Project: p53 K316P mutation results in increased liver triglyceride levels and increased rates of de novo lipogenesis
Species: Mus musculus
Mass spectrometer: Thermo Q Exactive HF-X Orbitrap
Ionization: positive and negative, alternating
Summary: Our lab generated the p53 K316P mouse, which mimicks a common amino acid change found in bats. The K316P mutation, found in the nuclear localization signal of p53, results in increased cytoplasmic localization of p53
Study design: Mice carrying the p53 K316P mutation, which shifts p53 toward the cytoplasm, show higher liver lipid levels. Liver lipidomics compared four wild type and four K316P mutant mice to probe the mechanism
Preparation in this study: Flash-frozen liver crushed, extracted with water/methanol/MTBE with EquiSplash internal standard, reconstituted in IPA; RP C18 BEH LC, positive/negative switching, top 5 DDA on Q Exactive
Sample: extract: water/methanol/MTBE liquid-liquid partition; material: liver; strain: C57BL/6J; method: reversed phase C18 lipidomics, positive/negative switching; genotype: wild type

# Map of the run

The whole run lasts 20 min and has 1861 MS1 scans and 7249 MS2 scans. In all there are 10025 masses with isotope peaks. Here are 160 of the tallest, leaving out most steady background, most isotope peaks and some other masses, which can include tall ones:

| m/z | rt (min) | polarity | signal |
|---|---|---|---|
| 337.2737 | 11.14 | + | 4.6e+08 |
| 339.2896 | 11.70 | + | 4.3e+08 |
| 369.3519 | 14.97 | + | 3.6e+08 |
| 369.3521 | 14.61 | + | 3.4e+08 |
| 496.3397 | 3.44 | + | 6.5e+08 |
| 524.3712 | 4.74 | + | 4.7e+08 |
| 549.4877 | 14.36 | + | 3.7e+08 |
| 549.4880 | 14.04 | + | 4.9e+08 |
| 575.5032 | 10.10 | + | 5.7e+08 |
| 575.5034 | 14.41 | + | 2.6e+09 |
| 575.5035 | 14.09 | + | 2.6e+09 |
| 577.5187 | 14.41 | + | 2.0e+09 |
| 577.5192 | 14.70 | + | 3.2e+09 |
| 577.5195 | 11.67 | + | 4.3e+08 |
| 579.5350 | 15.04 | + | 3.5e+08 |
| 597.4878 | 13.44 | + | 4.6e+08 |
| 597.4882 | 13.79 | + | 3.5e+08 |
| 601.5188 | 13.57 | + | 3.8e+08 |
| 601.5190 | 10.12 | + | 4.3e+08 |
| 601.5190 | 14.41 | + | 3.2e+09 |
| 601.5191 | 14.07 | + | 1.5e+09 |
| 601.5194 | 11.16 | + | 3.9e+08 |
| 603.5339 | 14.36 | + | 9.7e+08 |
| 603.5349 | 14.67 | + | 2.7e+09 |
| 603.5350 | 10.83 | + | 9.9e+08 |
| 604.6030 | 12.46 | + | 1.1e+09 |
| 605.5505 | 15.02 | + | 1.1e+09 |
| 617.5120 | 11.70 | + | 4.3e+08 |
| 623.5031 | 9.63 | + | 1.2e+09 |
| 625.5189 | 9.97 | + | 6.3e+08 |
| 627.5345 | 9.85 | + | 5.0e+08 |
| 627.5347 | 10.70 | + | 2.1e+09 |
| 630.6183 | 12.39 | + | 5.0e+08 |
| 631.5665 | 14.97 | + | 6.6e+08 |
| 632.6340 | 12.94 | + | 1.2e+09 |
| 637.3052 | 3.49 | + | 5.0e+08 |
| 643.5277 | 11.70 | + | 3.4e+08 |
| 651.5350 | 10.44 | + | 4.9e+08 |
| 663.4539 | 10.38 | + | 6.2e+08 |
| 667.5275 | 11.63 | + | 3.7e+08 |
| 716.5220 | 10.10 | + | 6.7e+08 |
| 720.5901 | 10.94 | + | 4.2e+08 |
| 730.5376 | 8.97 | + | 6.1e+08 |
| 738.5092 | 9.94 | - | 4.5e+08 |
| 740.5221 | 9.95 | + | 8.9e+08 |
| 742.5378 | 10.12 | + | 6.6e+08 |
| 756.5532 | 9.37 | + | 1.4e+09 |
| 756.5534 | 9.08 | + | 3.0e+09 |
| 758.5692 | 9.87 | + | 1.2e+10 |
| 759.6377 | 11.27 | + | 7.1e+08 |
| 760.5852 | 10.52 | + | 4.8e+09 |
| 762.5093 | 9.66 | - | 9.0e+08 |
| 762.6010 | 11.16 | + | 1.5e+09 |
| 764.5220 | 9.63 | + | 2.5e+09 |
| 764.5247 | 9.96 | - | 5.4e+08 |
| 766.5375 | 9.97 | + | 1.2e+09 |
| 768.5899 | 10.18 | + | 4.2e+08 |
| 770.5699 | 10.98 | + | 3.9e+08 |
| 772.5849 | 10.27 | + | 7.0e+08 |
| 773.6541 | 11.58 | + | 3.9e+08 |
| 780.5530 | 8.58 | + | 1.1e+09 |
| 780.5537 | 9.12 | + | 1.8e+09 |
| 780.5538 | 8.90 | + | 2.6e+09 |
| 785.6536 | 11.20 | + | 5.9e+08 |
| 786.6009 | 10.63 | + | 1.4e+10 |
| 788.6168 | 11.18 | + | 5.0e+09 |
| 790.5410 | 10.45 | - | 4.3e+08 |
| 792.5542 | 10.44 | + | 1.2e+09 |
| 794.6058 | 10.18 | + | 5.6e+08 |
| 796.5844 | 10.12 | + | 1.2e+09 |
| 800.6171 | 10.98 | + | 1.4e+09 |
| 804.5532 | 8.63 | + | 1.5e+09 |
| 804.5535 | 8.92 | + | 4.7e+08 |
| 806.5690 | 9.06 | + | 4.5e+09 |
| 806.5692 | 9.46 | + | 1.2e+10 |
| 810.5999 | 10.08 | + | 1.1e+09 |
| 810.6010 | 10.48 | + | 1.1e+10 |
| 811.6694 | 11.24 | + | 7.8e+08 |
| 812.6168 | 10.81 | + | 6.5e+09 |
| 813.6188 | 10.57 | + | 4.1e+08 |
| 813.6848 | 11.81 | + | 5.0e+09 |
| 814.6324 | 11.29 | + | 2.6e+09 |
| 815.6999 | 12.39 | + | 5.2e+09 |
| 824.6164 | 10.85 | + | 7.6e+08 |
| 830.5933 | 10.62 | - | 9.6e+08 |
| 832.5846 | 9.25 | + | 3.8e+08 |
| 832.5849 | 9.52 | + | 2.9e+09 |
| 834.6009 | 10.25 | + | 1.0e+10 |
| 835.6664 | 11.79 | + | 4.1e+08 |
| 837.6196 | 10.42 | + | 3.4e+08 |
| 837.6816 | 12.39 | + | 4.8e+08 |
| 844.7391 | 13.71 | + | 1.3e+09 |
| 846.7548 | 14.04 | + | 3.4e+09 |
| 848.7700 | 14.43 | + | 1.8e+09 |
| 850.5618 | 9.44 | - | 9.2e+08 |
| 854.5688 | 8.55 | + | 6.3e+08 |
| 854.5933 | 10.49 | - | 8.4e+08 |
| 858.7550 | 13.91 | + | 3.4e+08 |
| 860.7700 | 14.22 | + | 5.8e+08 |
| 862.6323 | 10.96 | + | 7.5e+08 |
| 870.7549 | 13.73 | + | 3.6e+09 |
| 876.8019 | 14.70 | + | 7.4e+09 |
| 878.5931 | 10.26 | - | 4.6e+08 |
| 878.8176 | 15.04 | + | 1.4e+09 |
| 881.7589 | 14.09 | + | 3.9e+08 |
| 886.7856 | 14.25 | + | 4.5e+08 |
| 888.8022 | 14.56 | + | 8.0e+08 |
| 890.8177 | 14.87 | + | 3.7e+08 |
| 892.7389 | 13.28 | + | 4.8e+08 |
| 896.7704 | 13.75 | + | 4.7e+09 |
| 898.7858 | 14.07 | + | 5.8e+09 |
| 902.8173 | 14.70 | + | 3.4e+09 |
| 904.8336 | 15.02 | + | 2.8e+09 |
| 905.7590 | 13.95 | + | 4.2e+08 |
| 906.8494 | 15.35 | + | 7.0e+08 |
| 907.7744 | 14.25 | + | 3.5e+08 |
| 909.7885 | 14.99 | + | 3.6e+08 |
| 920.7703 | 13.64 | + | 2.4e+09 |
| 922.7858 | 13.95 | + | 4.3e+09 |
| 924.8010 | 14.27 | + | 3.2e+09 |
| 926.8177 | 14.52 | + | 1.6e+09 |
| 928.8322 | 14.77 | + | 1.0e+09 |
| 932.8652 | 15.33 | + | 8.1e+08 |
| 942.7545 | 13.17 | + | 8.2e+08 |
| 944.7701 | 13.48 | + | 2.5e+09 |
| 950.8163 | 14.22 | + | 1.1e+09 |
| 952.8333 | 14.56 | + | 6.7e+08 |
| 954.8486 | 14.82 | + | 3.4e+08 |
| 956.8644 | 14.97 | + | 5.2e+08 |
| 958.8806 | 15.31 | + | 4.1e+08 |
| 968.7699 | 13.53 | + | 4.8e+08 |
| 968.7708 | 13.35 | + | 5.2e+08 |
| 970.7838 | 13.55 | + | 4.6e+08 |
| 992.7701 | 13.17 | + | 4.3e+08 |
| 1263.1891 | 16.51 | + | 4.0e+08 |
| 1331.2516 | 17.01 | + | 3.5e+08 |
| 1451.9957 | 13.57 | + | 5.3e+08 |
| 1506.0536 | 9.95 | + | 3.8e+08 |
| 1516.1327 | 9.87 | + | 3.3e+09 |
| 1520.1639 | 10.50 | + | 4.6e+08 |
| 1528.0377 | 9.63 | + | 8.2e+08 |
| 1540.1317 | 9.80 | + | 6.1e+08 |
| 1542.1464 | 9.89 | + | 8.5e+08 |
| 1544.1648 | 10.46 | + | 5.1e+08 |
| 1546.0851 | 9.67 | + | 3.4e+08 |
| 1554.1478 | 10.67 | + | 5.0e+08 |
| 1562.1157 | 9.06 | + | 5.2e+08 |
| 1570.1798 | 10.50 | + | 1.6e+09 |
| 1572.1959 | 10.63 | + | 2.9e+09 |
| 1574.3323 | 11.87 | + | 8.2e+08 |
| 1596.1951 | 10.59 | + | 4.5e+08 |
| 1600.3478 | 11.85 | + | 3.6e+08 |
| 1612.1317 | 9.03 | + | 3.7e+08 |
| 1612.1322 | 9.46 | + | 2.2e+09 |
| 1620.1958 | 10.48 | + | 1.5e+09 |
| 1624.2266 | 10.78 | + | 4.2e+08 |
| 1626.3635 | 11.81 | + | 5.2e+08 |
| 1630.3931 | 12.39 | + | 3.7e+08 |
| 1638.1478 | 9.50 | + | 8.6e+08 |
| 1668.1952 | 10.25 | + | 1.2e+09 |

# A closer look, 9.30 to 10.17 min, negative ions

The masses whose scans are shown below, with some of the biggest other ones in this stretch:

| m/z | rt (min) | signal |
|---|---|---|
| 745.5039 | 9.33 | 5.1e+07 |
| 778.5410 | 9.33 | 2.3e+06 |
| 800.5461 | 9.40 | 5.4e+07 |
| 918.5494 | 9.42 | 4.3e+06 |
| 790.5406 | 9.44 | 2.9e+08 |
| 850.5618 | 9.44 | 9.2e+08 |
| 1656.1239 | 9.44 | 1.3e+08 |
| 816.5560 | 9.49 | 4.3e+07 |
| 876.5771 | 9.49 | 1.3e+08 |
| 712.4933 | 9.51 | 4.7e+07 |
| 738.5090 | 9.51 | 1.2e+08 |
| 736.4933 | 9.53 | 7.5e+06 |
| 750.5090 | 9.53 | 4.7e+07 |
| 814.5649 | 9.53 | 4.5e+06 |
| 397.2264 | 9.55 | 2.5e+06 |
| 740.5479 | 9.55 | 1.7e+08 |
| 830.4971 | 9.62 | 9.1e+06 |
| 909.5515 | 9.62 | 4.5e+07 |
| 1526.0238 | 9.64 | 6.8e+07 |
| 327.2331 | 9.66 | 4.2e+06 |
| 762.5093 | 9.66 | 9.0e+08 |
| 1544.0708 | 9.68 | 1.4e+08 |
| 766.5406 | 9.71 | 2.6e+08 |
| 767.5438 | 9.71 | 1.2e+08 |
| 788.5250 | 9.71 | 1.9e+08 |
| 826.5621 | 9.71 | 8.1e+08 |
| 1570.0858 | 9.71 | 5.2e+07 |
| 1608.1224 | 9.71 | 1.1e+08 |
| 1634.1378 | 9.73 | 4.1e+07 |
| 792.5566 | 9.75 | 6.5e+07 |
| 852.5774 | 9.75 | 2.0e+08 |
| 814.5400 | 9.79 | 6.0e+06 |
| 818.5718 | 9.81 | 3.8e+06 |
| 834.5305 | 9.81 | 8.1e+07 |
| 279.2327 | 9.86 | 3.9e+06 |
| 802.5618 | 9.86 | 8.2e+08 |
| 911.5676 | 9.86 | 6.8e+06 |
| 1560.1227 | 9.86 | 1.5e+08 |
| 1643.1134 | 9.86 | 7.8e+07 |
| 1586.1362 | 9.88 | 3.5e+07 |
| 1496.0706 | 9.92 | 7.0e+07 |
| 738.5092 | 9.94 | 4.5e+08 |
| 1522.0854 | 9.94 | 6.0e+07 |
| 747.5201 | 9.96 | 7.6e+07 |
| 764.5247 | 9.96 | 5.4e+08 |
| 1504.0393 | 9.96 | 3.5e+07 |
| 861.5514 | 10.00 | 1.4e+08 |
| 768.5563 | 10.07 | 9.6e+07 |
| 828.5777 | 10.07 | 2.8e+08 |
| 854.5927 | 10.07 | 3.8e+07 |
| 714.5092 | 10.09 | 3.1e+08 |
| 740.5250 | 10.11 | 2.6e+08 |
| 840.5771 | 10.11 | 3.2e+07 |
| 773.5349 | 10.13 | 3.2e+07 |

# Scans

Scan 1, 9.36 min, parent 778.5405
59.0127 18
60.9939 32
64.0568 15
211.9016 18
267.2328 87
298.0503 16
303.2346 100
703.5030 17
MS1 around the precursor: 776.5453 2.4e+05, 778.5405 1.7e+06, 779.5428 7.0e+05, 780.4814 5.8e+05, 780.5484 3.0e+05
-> Ion formula probably C44H77NO8P-. Another ion of the same compound would help confirm this. Confidence 0.88.
Annotated peaks:
- m/z 303.2346 C20H31O2-
- m/z 298.0503 C12H13NO6P-
- m/z 267.2328 C17H31O2-
- m/z 60.9939 CHO3-

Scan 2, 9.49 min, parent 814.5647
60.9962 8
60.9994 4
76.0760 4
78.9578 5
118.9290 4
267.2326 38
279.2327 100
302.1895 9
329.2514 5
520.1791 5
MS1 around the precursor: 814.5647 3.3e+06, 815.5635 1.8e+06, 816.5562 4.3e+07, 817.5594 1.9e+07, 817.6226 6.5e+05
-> Likely formula C43H80NO8P ([M+HCOO]-, ion C44H81NO10P-). This scan alone may not settle the call. Confidence 0.85.
Annotated peaks:
- m/z 302.1895 C15H29NO3P-
- m/z 279.2327 C18H31O2-

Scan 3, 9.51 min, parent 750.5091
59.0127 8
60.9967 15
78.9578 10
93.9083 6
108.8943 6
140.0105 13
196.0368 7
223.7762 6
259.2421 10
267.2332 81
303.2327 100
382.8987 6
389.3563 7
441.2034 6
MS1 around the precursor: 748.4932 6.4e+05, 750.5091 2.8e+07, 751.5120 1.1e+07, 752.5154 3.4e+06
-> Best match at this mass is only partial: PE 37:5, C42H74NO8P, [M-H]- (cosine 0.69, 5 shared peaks). No formula scored well.

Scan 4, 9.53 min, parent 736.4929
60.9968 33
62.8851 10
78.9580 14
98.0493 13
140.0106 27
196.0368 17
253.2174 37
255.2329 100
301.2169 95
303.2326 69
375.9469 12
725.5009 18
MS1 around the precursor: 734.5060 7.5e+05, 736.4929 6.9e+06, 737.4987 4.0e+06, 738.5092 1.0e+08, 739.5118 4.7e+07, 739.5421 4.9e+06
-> Likely formula C41H72NO8P ([M-H]-, ion C41H71NO8P-).

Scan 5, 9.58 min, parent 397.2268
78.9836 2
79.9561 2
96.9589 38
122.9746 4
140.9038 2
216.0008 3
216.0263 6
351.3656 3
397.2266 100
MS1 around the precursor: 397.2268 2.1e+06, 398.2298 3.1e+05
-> Ion formula probably C18H37O7S-. This spectrum alone may not be enough to confirm it.

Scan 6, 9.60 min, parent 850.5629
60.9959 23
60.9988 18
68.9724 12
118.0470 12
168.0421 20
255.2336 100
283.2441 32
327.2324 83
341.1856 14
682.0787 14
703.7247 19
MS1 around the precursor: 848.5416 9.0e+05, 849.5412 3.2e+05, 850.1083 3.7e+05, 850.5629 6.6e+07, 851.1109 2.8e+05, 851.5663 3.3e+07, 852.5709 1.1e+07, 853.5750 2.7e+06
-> Probably PC 38:6, C46H80NO8P, as [M+HCOO]-. This scan alone may not settle the call. Confidence 0.87.
Annotated peaks:
- m/z 341.1856 C17H27NO6-•
- m/z 327.2324 C15H36O5P-
- m/z 283.2441 C21H31-
- m/z 255.2336 C16H31O2-

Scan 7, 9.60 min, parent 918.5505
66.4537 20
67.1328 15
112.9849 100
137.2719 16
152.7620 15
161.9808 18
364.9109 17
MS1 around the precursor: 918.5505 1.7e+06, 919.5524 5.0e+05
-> Elutes with scan 6, and the two masses fit one molecule, C46H80NO8P, as [M+HCOO]- there and [M+HCOO+HCOONa]- here. The ion is then C48H82NNaO12P-.

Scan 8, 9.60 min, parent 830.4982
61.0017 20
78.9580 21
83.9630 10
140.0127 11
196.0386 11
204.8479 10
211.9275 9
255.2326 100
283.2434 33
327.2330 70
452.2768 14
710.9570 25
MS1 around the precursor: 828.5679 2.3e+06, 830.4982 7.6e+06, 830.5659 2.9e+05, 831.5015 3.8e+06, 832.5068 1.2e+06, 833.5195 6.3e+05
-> Ion formula probably C44H74NNaO10P-. Another ion of the same compound would help confirm this.

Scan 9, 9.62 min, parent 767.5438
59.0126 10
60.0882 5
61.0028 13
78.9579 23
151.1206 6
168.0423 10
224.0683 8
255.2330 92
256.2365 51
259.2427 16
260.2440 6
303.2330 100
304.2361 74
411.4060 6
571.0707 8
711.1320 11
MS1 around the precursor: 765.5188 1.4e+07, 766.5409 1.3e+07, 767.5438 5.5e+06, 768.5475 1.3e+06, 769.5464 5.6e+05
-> [M-H]- of C43H78NO8P; a weak lead is CCC=CCC=CCC=CCCCCCCCC(=O)OC(COC(=O)CCCCCCCCCC=CCCCCCC)COP(=O)(O)OCCN(C)C or something close to it. Confidence 0.51. Likely class: Glycerophospholipids. What was isolated is the M+1 isotope of that ion.

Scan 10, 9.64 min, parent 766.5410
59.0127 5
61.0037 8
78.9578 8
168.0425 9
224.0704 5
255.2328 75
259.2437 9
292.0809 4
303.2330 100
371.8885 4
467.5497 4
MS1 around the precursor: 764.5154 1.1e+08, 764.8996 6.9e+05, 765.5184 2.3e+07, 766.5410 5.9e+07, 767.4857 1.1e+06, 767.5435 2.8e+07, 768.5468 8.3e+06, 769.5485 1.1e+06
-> Likely formula C43H78NO8P ([M-H]-, ion C43H77NO8P-). Confidence 0.99. Likely class: Glycerophospholipids.
Annotated peaks:
- m/z 303.2330 C20H31O2-
- m/z 259.2437 C19H31-
- m/z 255.2328 C16H31O2-
- m/z 224.0704 C7H15NO5P-
Structure candidates for C43H78NO8P [M-H]-, most likely first:
- CCCCCC=CCC=CCC=CCC=CCCCC(=O)OC(COC(=O)CCCCCCCCCCCCCCC)COP(=O)(O)OCCN(C)C (17%)
- CCC=CCC=CCC=CCC=CCCCCCCC(=O)OCC(COP(=O)(O)OCCN(C)C)OC(=O)CCCCCCCCCCCCCCC (6%)
- other (77%)

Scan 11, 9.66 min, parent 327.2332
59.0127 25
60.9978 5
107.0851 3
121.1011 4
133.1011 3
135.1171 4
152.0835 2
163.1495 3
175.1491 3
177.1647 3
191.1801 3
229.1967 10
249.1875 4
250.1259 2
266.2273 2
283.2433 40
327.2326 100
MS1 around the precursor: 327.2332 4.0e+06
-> Ion formula C22H31O2-; adduct and structure open. Confidence 0.98. Likely class: Fatty Acyls. This scan alone may not settle the call.
Annotated peaks:
- m/z 327.2326 precursor
- m/z 283.2433 C21H31- (loss of CO2)
- m/z 249.1875 C16H25O2- (loss of C6H6)
- m/z 229.1967 C17H25- (loss of C5H6O2)
- m/z 177.1647 C13H21- (loss of C9H10O2)
- m/z 175.1491 C13H19- (loss of C9H12O2)
- m/z 163.1495 C12H19- (loss of C10H12O2)

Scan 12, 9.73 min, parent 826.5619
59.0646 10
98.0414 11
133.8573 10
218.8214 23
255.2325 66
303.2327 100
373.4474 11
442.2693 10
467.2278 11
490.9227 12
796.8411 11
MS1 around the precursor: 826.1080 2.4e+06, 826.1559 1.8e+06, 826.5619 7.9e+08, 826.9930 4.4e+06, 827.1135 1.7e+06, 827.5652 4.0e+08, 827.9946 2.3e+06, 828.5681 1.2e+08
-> Probably PC 36:4, C44H80NO8P, as [M+HCOO]-.

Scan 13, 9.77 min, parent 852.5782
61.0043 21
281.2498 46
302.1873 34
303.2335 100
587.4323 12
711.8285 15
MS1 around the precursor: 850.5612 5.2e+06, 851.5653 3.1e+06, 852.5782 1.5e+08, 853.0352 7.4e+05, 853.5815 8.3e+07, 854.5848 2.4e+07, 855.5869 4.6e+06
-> Ion formula probably C47H83NO10P-. Confidence 0.77. Likely class: Glycerophospholipids.
Annotated peaks:
- m/z 303.2335 C20H31O2-
- m/z 281.2498 C18H33O2-

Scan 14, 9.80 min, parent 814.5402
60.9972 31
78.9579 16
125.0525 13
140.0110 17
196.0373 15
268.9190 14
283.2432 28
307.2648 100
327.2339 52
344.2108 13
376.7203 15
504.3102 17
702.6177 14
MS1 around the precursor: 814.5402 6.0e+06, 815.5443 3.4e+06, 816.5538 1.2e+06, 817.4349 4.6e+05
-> Ion formula probably C45H78NNaO8P-. Another ion of the same compound would help confirm this. Confidence 0.70.
Annotated peaks:
- m/z 327.2339 C22H31O2-
- m/z 307.2648 C20H35O2-
- m/z 283.2432 C21H31-
- m/z 196.0373 C3H12NNaO5P-
- m/z 140.0110 C6H4O4-•

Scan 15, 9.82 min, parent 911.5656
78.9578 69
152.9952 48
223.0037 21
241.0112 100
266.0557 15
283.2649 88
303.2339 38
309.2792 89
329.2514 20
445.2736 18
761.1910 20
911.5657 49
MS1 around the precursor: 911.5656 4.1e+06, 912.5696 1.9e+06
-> [M-H]- of PI 40:5, C49H85O13P (rule-based lipid annotation). Only the total of carbons and double bonds is known.
Annotated peaks:
- m/z 911.5657 precursor
- m/z 445.2736 C23H42O6P-
- m/z 303.2339 C20H31O2-
- m/z 283.2649 C18H35O2-

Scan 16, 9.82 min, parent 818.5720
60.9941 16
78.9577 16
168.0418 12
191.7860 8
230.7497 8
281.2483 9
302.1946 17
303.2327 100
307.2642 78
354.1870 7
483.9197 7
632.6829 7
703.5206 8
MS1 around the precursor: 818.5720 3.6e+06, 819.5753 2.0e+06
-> Ion formula probably C47H81NO8P-. Confidence 0.75.
Annotated peaks:
- m/z 354.1870 C25H24NO-
- m/z 307.2642 C20H35O2-
- m/z 303.2327 C20H31O2-
- m/z 60.9941 CHO3-
Structure candidates for C47H82NO8P [M-H]-, most likely first:
- CCC=CCC=CCC=CCC=CCCCCCCC(=O)OC(COC(=O)CCCCCCCCCC=CCC=CCCCCC)COP(=O)(O)OCCN(C)C (9%)
- CCCCCC=CCC=CCC=CCC=CCCCC(=O)OC(COC(=O)CCCCCCCCCC=CCC=CCCCCC)COP(=O)(O)OCCN(C)C (7%)
- CCC=CCC=CCC=CCC=CCCCCCCC(=O)OCC(COP(=O)(O)OCCN(C)C)OC(=O)CCCCCCCCCC=CCC=CCCCCC (6%)
- CCCCCC=CCC=CCC=CCC=CCCCC(=O)OCC(COP(=O)(O)OCCN(C)C)OC(=O)CCCCCCCCCC=CCC=CCCCCC (3%)
- other (75%)

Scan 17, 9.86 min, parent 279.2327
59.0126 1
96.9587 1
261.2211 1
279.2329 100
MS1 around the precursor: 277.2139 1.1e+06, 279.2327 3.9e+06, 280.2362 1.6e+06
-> Ion formula probably C18H31O2-. Possibly formed in the source.

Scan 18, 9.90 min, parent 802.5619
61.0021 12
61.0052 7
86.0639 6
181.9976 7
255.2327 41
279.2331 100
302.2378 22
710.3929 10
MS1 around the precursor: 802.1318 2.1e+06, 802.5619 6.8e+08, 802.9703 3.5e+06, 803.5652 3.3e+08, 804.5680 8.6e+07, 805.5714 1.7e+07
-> Ion formula probably C43H81NO10P-. Confidence 0.81.
Annotated peaks:
- m/z 279.2331 C18H31O2-
- m/z 255.2327 C16H31O2-

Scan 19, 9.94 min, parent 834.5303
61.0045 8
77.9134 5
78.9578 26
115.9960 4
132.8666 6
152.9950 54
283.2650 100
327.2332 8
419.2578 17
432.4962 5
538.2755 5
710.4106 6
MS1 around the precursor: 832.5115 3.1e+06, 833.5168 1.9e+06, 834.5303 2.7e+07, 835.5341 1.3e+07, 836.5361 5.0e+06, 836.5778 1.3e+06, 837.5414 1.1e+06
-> Ion formula probably C46H77NO10P-. Another ion of the same compound would help confirm this. Confidence 0.90.
Annotated peaks:
- m/z 419.2578 C21H40O6P-
- m/z 327.2332 C22H31O2-
- m/z 283.2650 C18H35O2-

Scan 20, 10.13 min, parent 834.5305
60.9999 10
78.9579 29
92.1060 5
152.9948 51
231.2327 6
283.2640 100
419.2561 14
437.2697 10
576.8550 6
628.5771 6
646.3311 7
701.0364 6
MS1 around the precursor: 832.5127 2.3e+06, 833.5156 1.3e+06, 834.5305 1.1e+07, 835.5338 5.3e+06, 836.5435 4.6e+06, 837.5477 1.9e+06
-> Tentatively the lipid PS 40:6 (C46H78NO10P, [M-H]-). This spectrum alone may not be enough to confirm it. Confidence 0.60.
Annotated peaks:
- m/z 283.2640 C18H35O2-

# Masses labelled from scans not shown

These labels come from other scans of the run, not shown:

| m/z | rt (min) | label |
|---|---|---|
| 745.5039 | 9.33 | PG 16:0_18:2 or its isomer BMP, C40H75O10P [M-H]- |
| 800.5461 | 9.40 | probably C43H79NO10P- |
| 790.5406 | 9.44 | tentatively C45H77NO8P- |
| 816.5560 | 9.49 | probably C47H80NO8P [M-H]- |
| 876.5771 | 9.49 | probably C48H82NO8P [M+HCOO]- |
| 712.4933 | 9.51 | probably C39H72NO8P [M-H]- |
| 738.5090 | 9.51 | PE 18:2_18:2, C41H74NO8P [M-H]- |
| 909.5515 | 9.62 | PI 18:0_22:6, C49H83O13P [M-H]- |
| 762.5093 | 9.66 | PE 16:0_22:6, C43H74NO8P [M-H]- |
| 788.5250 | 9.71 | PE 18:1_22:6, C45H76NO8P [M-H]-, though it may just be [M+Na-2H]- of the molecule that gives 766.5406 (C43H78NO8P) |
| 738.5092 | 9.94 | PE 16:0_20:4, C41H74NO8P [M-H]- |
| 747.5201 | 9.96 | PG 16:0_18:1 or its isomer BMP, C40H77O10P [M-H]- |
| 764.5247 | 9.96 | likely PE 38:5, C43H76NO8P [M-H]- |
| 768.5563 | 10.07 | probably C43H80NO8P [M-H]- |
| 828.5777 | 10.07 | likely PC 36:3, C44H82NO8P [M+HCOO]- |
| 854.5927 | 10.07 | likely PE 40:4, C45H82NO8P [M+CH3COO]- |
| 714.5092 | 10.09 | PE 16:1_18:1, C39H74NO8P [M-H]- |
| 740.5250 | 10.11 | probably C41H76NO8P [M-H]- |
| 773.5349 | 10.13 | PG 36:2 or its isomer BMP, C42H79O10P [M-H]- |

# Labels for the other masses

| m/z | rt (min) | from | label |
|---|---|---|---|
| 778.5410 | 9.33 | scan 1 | tentatively C44H77NO8P- |
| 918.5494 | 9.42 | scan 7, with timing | probably [M+HCOO+HCOONa]- of the molecule that gives 850.5618 (likely PC 38:6) |
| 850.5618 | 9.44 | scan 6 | likely PC 38:6, C46H80NO8P [M+HCOO]- |
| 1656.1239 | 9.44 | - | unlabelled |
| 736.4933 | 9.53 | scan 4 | probably C41H72NO8P [M-H]- |
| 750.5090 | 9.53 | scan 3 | unlabelled |
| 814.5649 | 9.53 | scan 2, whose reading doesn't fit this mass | unlabelled |
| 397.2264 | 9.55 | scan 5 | tentatively C18H37O7S- |
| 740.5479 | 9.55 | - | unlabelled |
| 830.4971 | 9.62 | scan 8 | tentatively C44H74NNaO10P- |
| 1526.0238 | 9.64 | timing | probably [2M-H]- of the molecule that gives 762.5093 (PE 16:0_22:6) |
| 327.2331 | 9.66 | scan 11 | probably C22H31O2- |
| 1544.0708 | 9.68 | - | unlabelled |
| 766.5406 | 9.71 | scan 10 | probably C43H78NO8P [M-H]- |
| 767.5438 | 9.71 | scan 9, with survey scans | probably an isotope peak of 766.5406 |
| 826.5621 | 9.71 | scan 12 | likely PC 36:4, C44H80NO8P [M+HCOO]- |
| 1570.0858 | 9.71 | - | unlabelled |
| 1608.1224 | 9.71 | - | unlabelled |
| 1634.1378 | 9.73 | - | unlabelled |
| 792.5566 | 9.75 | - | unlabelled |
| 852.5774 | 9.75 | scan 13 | tentatively C47H83NO10P- |
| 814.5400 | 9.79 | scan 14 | tentatively C45H78NNaO8P- |
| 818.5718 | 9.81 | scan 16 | tentatively C47H81NO8P- |
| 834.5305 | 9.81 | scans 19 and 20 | tentatively PS 40:6, C46H78NO10P [M-H]- |
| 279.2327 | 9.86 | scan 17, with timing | C18H31O2-, probably an in-source fragment of the molecule that gives 802.5618 (tentatively C43H81NO10P-) |
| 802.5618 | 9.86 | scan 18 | tentatively C43H81NO10P- |
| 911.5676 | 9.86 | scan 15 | PI 40:5, C49H85O13P [M-H]- |
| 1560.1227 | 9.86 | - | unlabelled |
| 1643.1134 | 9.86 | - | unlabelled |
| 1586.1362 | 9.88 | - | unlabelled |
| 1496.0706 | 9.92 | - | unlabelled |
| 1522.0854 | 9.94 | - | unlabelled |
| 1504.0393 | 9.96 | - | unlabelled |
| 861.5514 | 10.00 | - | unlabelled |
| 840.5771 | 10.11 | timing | probably [M+HCOO]- of the molecule that gives 854.5927 (likely PE 40:4) |

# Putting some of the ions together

- At 9.44 min, 2 masses probably come from one molecule, likely PC 38:6 (C46H80NO8P): 850.5618 [M+HCOO]- and 918.5494 [M+HCOO+HCOONa]-.
- At 9.66 min, 2 masses probably come from one molecule, PE 16:0_22:6 (C43H74NO8P): 762.5093 [M-H]- and 1526.0238 [2M-H]-.
- At 10.07 min, 2 masses probably come from one molecule, likely PE 40:4 (C45H82NO8P): 854.5927 [M+CH3COO]- and 840.5771 [M+HCOO]-.